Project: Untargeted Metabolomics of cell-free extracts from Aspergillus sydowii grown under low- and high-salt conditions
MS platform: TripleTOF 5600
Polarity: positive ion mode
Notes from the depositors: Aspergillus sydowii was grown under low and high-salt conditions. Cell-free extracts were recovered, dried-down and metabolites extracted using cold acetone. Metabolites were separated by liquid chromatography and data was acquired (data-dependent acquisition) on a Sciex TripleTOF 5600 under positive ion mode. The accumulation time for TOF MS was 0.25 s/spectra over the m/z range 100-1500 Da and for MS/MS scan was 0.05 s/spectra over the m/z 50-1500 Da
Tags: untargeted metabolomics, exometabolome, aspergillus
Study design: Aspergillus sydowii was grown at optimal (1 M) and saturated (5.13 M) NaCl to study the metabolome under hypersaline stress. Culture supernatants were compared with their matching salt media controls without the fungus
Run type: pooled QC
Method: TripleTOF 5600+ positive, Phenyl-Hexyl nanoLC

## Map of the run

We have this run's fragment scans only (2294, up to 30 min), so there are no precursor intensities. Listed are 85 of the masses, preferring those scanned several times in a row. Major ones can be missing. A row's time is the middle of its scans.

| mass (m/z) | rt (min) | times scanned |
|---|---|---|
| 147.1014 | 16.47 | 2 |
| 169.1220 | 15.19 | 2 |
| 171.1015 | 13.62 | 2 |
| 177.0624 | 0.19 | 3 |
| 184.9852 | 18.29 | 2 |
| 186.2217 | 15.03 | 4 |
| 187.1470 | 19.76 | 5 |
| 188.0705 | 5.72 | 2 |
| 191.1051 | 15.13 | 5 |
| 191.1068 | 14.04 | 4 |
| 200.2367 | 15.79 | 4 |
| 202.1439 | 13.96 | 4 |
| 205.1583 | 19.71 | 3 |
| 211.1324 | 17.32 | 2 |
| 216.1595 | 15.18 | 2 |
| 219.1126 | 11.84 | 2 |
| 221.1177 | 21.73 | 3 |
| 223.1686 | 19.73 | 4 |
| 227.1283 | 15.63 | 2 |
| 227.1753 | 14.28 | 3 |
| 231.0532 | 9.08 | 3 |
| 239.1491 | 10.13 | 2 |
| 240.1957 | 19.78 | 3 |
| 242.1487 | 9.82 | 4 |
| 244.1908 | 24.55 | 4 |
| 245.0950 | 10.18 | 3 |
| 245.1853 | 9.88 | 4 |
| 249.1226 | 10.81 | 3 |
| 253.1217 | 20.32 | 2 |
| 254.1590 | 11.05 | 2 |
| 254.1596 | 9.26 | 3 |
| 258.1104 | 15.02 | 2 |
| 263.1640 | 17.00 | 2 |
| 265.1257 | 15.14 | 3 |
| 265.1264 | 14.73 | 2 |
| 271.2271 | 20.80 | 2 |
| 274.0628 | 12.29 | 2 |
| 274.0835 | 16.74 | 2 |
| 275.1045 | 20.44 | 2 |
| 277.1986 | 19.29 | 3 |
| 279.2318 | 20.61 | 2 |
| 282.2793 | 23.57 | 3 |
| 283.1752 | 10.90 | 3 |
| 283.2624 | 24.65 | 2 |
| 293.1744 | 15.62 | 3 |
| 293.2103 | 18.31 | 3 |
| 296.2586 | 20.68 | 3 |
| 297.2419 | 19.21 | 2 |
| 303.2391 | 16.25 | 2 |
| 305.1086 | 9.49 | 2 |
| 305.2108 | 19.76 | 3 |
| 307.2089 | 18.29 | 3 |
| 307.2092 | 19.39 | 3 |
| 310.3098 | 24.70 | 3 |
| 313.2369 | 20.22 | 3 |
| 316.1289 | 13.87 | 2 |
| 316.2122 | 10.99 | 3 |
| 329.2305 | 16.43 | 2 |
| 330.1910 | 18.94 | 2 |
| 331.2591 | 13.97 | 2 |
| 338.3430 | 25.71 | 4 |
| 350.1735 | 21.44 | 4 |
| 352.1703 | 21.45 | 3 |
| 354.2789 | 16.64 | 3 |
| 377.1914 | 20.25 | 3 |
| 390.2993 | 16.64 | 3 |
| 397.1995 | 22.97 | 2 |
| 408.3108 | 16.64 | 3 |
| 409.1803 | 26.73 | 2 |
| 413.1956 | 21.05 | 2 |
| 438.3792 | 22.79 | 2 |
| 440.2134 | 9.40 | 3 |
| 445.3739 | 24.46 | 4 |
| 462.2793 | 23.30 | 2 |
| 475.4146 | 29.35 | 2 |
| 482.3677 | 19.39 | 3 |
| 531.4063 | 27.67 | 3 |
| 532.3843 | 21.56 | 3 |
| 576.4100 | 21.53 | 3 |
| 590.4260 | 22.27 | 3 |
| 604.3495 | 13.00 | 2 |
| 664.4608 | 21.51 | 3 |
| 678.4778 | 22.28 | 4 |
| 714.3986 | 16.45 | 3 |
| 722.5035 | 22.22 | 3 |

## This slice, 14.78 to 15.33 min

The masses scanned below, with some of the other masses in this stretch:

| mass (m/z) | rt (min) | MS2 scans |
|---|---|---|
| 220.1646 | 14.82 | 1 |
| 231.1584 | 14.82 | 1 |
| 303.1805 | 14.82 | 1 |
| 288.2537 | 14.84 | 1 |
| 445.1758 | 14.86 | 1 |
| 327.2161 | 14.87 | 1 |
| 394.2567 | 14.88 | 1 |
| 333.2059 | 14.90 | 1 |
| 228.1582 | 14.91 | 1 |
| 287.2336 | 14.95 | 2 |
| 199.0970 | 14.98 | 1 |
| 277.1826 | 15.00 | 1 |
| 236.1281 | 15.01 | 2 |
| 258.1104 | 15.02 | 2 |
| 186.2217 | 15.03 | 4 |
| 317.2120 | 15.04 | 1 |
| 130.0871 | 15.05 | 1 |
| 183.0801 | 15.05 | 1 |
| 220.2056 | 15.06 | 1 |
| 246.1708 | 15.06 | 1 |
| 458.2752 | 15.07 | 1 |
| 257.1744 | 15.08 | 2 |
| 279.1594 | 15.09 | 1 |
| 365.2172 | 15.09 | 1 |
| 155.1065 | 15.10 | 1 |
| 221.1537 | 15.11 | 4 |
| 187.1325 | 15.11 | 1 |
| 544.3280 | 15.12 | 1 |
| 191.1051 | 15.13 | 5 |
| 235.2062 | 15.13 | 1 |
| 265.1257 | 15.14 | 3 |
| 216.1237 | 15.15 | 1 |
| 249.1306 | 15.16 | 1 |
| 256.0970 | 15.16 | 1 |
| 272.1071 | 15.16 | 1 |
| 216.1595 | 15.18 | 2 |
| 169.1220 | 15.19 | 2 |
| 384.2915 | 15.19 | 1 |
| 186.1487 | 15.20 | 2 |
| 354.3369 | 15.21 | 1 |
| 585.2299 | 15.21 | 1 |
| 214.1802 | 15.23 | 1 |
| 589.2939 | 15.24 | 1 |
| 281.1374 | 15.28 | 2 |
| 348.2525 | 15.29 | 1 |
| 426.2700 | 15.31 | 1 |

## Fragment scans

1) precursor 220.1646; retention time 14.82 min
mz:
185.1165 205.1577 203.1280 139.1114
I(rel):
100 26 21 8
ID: Tentative formulas, best first: C9H22N3O3+, score 0.22.

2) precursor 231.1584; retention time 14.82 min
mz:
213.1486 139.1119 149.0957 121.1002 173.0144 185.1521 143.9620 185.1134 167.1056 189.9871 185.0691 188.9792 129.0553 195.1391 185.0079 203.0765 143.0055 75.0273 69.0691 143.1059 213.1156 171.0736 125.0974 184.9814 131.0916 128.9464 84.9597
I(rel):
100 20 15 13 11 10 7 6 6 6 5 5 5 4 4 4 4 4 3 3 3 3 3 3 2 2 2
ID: Likely formula C12H22O4 ([M+H]+, ion C12H23O4+). (p = 0.95).
Assigned peaks: m/z 121.1002 C9H13+ | m/z 129.0553 C6H9O3+ | m/z 139.1119 C9H15O+ | m/z 149.0957 C10H13O+ | m/z 195.1391 C12H19O2+ | m/z 213.1486 C12H21O3+
Possible structures for C12H22O4 [M+H]+ (probability): 0.18 10-ethoxy-10-oxodecanoic acid, CCOC(=O)CCCCCCCCC(=O)O | 0.82 other

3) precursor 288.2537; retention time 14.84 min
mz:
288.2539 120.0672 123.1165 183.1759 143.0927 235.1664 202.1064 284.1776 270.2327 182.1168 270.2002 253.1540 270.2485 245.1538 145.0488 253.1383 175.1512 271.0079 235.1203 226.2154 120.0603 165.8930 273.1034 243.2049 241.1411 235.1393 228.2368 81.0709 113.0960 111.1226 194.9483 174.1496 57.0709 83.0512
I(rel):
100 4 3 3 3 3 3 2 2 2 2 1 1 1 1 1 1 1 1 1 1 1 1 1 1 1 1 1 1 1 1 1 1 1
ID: Ion formula C16H34NO3+; adduct and structure open.

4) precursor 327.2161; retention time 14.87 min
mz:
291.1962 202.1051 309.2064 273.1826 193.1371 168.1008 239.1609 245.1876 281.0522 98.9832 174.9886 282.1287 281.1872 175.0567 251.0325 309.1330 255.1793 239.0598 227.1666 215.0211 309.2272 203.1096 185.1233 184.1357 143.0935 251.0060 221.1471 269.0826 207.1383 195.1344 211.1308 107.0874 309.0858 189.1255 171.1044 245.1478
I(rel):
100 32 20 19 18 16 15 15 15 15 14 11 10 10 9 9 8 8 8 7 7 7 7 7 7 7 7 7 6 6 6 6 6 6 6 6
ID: Likely formula C18H30O5 ([M+H]+, ion C18H31O5+).

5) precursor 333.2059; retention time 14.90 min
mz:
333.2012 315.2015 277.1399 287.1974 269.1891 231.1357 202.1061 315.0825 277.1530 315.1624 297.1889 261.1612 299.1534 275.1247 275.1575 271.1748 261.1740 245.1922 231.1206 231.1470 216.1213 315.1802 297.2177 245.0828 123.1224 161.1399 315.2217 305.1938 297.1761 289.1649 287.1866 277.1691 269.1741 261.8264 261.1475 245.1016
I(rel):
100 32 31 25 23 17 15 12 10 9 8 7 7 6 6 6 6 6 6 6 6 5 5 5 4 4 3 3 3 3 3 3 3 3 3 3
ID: Neutral losses: CH2O2 + H2O to 269.1891. Small ions: 161.1399 C6H17N4O+.

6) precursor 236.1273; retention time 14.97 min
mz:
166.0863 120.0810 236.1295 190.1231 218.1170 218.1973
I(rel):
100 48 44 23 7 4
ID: [M+H]+ of Phe-C4:0 (C13H17NO3); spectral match. CCCC(=O)NC(Cc1ccccc1)C(=O)O.
Assigned peaks: m/z 120.0810 C8H10N+ phenylalanine immonium | m/z 166.0863 C9H12NO2+ from *NC(Cc1ccccc1)C(=O)O | m/z 190.1231 C12H16NO+ | m/z 236.1295 precursor

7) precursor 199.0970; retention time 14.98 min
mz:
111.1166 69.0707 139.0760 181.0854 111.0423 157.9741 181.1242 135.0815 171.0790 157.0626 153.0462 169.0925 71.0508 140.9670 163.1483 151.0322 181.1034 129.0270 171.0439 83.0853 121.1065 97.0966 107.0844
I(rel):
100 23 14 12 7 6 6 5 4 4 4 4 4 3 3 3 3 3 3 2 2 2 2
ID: Tentative composition C10H15O4+. (p = 0.86).
Assigned peaks: m/z 69.0707 C5H9+ | m/z 111.1166 C8H15+ | m/z 135.0815 C9H11O+ | m/z 139.0760 C8H11O2+ | m/z 181.0854 C10H13O3+

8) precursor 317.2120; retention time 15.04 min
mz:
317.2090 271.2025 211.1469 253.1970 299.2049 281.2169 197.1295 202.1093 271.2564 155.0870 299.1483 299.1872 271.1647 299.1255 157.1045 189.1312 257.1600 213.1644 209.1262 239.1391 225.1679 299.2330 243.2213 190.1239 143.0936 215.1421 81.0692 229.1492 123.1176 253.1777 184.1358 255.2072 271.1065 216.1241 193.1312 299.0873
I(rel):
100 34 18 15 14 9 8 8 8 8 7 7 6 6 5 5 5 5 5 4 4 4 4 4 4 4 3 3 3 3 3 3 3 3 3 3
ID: Ion formula C20H29O3+; adduct and structure open.

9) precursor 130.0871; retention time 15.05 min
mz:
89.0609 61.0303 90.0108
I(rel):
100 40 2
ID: Tentative composition C6H12NO2+. (p = 0.83).
Assigned peaks: m/z 89.0609 C4H9O2+

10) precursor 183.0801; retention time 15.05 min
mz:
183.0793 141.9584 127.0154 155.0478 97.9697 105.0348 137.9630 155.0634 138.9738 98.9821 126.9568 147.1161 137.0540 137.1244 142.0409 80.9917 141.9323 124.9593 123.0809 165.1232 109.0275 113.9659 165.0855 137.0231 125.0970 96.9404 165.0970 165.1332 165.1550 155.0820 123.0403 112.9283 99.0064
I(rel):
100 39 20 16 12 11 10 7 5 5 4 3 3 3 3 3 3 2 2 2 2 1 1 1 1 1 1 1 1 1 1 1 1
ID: Tentative composition C13H11O+. This spectrum alone may not be enough to confirm it.

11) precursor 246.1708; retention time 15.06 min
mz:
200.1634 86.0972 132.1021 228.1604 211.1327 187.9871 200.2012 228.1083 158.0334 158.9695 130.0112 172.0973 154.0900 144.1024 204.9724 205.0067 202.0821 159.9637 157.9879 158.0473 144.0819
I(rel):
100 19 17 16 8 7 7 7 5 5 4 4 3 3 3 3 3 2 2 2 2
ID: Ion formula C12H24NO4+; adduct and structure open. (p = 1.00). Likely class: Carboxylic acids and derivatives.
Assigned peaks: m/z 86.0972 C5H12N+ | m/z 132.1021 C6H14NO2+ | m/z 200.1634 C11H22NO2+ | m/z 211.1327 C12H19O3+ | m/z 228.1604 C12H22NO3+

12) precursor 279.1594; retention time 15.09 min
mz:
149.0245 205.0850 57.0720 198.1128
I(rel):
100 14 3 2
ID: [M+H]+ of C16H22O4; probably Dibutyl phthalate, CCCCOC(=O)c1ccccc1C(=O)OCCCC or a near isomer. (p = 0.75). Likely class: Benzene and substituted derivatives.
Assigned peaks: m/z 149.0245 C8H5O3+ | m/z 205.0850 C12H13O3+
Possible structures for C16H22O4 [M+H]+ (probability): 0.21 Dibutyl phthalate, CCCCOC(=O)c1ccccc1C(=O)OCCCC | 0.79 other

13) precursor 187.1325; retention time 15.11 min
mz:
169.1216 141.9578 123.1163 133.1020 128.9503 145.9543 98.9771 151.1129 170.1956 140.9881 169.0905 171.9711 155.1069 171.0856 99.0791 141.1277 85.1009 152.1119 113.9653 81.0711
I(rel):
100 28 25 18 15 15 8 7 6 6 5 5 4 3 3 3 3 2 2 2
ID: Likely formula C10H18O3 ([M+H]+, ion C10H19O3+). (p = 0.97).
Assigned peaks: m/z 123.1163 C9H15+ | m/z 133.1020 C10H13+ | m/z 151.1129 C10H15O+ | m/z 169.1216 C10H17O2+
Possible structures for C10H18O3 [M+H]+ (probability): 0.26 10-oxocapric acid, O=CCCCCCCCCC(=O)O | 0.09 9-oxo capric acid, CC(=O)CCCCCCCC(=O)O | 0.06 4-Oxodecanoic acid, CCCCCCC(=O)CCC(=O)O | 0.59 other

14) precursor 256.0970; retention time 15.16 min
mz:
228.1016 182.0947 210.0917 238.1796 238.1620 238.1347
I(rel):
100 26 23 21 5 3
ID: Likely formula C15H13NO3 ([M+H]+, ion C15H14NO3+). (p = 0.82).
Assigned peaks: m/z 210.0917 C14H12NO+ | m/z 228.1016 C14H14NO2+

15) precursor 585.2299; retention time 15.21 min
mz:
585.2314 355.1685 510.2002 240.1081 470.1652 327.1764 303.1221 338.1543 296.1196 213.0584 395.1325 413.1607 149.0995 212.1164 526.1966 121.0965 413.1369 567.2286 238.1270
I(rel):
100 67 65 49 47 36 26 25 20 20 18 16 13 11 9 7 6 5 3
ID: Neutral losses: C2H5NO2 to 510.2002. Small ions: 121.0965 C4H13N2O2+.

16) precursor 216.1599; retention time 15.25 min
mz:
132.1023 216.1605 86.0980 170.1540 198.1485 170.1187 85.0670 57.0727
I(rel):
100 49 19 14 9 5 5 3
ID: Likely formula C11H21NO3 ([M+H]+, ion C11H22NO3+). (p = 0.98).
Assigned peaks: m/z 132.1023 C6H14NO2+ | m/z 170.1187 C9H16NO2+ | m/z 170.1540 C10H20NO+ | m/z 198.1485 C11H20NO2+ | m/z 216.1605 precursor
Possible structures for C11H21NO3 [M+H]+ (probability): 0.05 4-methyl-2-(3-methylbutanoylamino)pentanoic acid, CC(C)CC(=O)NC(CC(C)C)C(=O)O (in silico) | 0.05 4-methyl-2-(2-methylbutanoylamino)pentanoic acid, CCC(C)C(=O)NC(CC(C)C)C(=O)O | 0.90 other

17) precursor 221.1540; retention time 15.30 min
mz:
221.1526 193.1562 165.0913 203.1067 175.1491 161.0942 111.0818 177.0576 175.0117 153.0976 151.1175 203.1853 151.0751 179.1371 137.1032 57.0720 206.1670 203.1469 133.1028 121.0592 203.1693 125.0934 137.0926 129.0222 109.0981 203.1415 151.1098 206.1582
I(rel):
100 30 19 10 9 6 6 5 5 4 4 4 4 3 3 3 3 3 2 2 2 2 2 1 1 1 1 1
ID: Ion formula C14H21O2+; adduct and structure open. This scan alone may not settle the call.

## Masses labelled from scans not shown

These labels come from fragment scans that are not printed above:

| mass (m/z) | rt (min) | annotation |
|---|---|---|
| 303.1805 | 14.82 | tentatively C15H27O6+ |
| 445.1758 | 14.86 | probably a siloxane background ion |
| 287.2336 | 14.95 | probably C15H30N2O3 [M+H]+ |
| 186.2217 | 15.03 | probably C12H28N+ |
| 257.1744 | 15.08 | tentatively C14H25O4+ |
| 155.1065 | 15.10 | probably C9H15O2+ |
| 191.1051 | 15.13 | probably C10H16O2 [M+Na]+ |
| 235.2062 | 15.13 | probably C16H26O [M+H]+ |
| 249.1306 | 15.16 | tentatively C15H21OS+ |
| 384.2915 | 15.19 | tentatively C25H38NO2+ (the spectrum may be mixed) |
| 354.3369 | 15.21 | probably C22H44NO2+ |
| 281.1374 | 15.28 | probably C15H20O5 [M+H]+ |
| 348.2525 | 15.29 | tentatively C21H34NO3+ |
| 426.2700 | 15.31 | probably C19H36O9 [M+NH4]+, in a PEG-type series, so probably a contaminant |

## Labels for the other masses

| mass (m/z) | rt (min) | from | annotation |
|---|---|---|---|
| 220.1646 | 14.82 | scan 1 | not assigned |
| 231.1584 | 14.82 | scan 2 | probably C12H22O4 [M+H]+ |
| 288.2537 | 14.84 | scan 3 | probably C16H34NO3+ |
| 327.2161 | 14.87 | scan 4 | probably C18H30O5 [M+H]+ |
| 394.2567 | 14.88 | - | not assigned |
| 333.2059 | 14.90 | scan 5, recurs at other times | not assigned (perhaps background, or a peak's tail) |
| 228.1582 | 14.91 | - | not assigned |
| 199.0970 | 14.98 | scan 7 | tentatively C10H15O4+ |
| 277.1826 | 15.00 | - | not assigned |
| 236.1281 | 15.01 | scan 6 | putatively Phe-C4:0, C13H17NO3 [M+H]+ |
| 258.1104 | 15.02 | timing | probably [M+Na]+ of the molecule that gives 236.1281 (putatively Phe-C4:0) |
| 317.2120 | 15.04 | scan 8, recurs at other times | probably C20H29O3+ (perhaps background, or a peak's tail) |
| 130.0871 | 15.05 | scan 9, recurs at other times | tentatively C6H12NO2+ (perhaps background, or a peak's tail) |
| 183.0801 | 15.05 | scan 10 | tentatively C13H11O+ |
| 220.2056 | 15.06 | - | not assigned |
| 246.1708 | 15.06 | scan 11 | C12H24NO4+ |
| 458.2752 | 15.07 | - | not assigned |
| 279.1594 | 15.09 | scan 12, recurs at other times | likely Dibutyl phthalate or an isomer, C16H22O4 [M+H]+, usually a lab contaminant (perhaps background, or a peak's tail) |
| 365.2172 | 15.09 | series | likely a PEG-type polymer or detergent, one of a series with steps of C2H4O |
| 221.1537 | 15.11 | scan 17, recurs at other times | probably C14H21O2+ (perhaps background, or a peak's tail) |
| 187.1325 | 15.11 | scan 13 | probably C10H18O3 [M+H]+ |
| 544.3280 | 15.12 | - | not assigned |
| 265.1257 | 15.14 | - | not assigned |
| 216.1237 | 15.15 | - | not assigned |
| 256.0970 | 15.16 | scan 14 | probably C15H13NO3 [M+H]+ |
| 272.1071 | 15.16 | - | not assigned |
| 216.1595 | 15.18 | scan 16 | probably C11H21NO3 [M+H]+ |
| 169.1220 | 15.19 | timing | probably [M+H-H2O]+ of the molecule that gives 187.1325 (C10H18O3) |
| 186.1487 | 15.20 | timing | probably [M+NH4]+ of the molecule that gives 191.1051 (C10H16O2) |
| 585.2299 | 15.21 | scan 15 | not assigned |
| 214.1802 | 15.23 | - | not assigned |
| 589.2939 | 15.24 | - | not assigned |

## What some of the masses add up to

- At 15.01 min, 2 masses probably come from one molecule, putatively Phe-C4:0 (C13H17NO3): 236.1281 [M+H]+ and 258.1104 [M+Na]+.
- At 15.11 min, 2 masses probably come from one molecule, C10H18O3: 187.1325 [M+H]+ and 169.1220 [M+H-H2O]+.
- At 15.13 min, 2 masses probably come from one molecule, C10H16O2: 191.1051 [M+Na]+ and 186.1487 [M+NH4]+.